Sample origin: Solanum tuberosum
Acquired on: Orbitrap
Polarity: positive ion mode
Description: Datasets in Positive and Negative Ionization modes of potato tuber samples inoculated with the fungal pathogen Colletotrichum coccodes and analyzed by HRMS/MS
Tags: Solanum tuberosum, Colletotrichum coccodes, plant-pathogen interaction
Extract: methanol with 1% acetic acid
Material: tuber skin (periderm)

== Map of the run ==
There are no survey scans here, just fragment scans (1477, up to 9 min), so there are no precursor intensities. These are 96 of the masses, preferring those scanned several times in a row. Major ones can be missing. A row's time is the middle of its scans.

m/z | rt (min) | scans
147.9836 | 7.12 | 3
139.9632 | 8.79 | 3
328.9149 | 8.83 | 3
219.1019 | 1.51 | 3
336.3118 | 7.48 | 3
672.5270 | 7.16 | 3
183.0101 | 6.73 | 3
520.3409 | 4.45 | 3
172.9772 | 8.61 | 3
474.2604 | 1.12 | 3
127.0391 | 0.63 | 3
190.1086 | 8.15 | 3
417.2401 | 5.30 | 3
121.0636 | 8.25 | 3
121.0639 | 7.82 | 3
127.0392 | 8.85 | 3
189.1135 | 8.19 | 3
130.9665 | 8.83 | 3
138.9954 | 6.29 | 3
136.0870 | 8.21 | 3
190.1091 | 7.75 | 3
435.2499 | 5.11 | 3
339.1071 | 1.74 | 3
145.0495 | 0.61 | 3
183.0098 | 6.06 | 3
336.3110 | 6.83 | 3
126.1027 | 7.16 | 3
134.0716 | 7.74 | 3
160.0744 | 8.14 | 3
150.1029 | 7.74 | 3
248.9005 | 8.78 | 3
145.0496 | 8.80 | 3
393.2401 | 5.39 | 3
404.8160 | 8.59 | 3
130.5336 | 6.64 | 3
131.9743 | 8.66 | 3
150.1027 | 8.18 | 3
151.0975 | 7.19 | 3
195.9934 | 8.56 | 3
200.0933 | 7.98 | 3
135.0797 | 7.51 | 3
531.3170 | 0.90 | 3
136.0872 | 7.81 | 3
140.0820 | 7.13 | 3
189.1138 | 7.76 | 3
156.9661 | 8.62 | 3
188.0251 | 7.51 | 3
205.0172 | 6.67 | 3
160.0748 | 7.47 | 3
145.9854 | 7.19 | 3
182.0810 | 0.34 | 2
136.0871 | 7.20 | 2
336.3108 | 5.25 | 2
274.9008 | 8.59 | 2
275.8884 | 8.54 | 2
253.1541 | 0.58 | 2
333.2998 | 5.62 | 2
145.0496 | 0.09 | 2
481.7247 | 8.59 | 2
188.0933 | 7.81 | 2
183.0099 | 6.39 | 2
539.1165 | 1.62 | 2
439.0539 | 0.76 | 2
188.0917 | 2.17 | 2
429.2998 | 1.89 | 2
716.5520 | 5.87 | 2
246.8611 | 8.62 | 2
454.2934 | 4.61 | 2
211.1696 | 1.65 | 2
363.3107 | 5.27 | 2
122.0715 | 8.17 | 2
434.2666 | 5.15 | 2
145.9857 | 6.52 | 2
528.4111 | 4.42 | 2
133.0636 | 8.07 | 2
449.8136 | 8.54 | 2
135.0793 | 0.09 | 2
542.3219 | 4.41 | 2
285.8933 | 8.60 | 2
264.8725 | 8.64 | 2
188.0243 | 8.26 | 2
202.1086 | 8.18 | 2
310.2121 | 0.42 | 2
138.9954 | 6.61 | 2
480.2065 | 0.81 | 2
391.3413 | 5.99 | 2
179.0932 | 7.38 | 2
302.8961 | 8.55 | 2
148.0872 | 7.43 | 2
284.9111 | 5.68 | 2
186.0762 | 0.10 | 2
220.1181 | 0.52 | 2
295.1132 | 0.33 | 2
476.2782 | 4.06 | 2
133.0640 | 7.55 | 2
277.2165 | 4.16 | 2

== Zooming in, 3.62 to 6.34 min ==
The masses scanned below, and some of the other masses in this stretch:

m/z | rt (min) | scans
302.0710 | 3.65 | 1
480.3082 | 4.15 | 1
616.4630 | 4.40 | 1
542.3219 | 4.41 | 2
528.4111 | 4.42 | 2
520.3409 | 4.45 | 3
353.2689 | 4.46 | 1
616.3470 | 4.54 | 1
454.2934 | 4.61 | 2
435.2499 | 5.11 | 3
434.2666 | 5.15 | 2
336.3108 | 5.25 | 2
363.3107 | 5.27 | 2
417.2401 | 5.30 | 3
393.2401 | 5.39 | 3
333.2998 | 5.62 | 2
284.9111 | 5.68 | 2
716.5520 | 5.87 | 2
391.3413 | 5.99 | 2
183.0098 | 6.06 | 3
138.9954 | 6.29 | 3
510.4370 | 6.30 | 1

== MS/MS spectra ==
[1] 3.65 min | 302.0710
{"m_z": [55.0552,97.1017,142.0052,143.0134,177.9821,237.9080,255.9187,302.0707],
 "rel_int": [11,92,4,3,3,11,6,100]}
Fenhexamid, C14H17Cl2NO2, [M+H]+, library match (level 2). SMILES Oc1ccc(NC(=O)C2(C)CCCCC2)c(Cl)c1Cl.
Annotated peaks: 302.0707 = C14H18Cl2NO2+ (precursor) | 177.9821 = C6H6Cl2NO+ | 142.0052 = C6H5ClNO+ | 97.1017 = C7H13+ | 55.0552 = C4H7+

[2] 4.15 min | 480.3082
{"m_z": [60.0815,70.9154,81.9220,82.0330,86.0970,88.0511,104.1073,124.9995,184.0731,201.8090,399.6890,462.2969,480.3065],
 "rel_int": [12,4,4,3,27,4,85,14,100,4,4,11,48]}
Level 3: LPC 15:1 | C23H46NO7P | [M+H]+.
Annotated peaks: 480.3065 = C23H47NO7P+ (precursor) | 462.2969 = C23H45NO6P+ (H2O lost) | 184.0731 = C5H15NO4P+ | 124.9995 = C2H6O4P+ | 104.1073 = C5H14NO+ | 86.0970 = C5H12N+ | 60.0815 = C3H10N+

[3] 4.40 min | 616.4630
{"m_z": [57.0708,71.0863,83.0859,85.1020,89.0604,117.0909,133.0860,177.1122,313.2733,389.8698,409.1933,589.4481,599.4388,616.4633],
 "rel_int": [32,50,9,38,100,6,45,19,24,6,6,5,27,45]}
C30H66NO11+; most likely C30H62O11 as [M+NH4]+. No structure assigned. Estimated probability 0.95. Likely class: Organooxygen compounds.
Structure candidates for C30H62O11 [M+NH4]+, most likely first: CCCCCCCCCCOCCOCCOCCOCCOCCOCCOCCOCCOCCOCCO 0.46 | not listed 0.54
Annotated peaks: 616.4633 = C30H66NO11+ (precursor) | 599.4388 = C30H63O11+ (NH3 lost) | 313.2733 = C19H37O3+ | 177.1122 = C8H17O4+ | 133.0860 = C6H13O3+ | 117.0909 = C6H13O2+ | 89.0604 = C4H9O2+ | 85.1020 = C6H13+ | 83.0859 = C6H11+ | 71.0863 = C5H11+ | 57.0708 = C4H9+

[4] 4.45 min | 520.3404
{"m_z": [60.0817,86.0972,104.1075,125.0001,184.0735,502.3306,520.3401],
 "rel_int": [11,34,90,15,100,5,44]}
lysophosphatidylcholine; LPC 18:2; C26H50NO7P; [M+H]+.
Annotated peaks: 520.3401 = C26H51NO7P+ (precursor) | 502.3306 = C26H49NO6P+ (H2O lost) | 184.0735 = C5H15NO4P+ | 125.0001 = C2H6O4P+ | 104.1075 = C5H14NO+ | 86.0972 = C5H12N+ | 60.0817 = C3H10N+

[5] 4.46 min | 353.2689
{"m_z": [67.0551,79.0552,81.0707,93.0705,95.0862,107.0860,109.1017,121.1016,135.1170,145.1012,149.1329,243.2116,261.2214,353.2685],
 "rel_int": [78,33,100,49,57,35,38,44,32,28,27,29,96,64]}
Composition C21H37O4+; not identified further. Estimated probability 1.00. Likely class: Fatty Acyls.
Annotated peaks: 353.2685 = C21H37O4+ (precursor) | 261.2214 = C18H29O+ (C3H8O3 lost) | 243.2116 = C18H27+ | 149.1329 = C11H17+ | 145.1012 = C11H13+ | 135.1170 = C10H15+ | 121.1016 = C9H13+ | 109.1017 = C8H13+ | 107.0860 = C8H11+ | 95.0862 = C7H11+ | 93.0705 = C7H9+ | 81.0707 = C6H9+ | 79.0552 = C6H7+ | 67.0551 = C5H7+

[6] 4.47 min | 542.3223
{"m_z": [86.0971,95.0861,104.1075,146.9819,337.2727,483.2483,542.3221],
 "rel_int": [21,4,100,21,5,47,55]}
Elutes with scan 4, and the two masses fit one molecule, C26H50NO7P, as [M+H]+ there and [M+Na]+ here. So this ion is probably C26H50NNaO7P+.
Annotated peaks: 542.3221 = C26H50NNaO7P+ (precursor) | 483.2483 = C23H41NaO7P+ (C3H9N lost) | 146.9819 = C2H5NaO4P+ | 104.1075 = C5H14NO+ | 86.0971 = C5H12N+

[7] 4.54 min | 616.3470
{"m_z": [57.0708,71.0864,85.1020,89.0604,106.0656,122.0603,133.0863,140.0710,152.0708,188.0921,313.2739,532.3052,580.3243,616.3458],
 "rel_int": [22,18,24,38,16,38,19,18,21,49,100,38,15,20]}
C27H55NO12P+; most likely C27H54NO12P as [M+H]+. No structure assigned. Estimated probability 0.90. Likely class: Glycerophospholipids.
Structure candidates for C27H54NO12P [M+H]+, most likely first: CCCCCCCCCCCCCCCC(=O)OCC(O)COP(=O)(O)OCCNCC1(O)OCC(O)C(O)C1O 0.23 | CCCCCCCCCCCCCCCC(=O)OC(CO)COP(=O)(O)OCCNCC1(O)OCC(O)C(O)C1O 0.09 | not listed 0.68
Annotated peaks: 616.3458 = C27H55NO12P+ (precursor) | 580.3243 = C27H51NO10P+ (2 H2O lost) | 532.3052 = C26H47NO8P+ | 313.2739 = C19H37O3+ | 188.0921 = C8H14NO4+ | 152.0708 = C8H10NO2+ | 140.0710 = C7H10NO2+ | 133.0863 = C6H13O3+ | 122.0603 = C7H8NO+ | 106.0656 = C7H8N+ | 89.0604 = C4H9O2+ | 85.1020 = C6H13+ | 71.0864 = C5H11+ | 57.0708 = C4H9+

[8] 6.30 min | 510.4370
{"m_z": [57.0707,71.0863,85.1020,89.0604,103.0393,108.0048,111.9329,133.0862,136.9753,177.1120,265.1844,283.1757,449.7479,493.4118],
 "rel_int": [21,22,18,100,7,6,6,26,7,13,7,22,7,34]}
C27H60NO7+; most likely C27H56O7 as [M+NH4]+. No structure assigned. Estimated probability 0.91.
Structure candidates for C27H56O7 [M+NH4]+, most likely first: CCCCCCCCCCCCCCCOCCOCCOCCOCCOCCOCCO 0.50 | not listed 0.50
Annotated peaks: 493.4118 = C27H57O7+ (NH3 lost) | 283.1757 = C12H27O7+ | 103.0393 = C4H7O3+ | 85.1020 = C6H13+ | 71.0863 = C5H11+ | 57.0707 = C4H9+

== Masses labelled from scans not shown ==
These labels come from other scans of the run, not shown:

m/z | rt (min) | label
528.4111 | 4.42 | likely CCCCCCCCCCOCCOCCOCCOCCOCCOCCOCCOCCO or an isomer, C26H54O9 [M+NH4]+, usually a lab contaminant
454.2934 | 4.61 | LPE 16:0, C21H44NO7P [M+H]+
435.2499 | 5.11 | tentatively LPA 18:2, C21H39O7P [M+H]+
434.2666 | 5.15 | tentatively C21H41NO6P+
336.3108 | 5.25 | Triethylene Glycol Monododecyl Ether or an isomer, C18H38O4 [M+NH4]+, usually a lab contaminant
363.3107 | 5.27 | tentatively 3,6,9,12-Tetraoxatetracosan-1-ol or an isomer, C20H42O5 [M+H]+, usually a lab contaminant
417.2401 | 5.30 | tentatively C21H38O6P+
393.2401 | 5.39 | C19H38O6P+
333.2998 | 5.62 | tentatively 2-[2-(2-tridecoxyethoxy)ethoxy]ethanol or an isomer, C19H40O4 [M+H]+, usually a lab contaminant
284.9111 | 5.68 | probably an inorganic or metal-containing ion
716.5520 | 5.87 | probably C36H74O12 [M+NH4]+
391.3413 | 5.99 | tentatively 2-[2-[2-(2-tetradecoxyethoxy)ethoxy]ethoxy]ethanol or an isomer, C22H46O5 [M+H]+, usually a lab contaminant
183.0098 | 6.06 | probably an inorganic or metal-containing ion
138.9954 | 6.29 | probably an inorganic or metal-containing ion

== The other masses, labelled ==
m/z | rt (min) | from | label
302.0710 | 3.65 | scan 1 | putatively Fenhexamid, C14H17Cl2NO2 [M+H]+
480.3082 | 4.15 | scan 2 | LPC 15:1, C23H46NO7P [M+H]+
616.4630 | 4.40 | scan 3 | probably C30H62O11 [M+NH4]+
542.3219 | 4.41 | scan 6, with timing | probably [M+Na]+ of the molecule that gives 520.3409 (LPC 18:2)
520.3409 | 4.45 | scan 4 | LPC 18:2, C26H50NO7P [M+H]+
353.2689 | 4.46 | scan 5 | C21H37O4+
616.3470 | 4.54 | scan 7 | probably C27H54NO12P [M+H]+
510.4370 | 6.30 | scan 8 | probably C27H56O7 [M+NH4]+

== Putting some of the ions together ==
- At 4.45 min, 2 masses probably come from one molecule, LPC 18:2 (C26H50NO7P): 520.3409 [M+H]+ and 542.3219 [M+Na]+.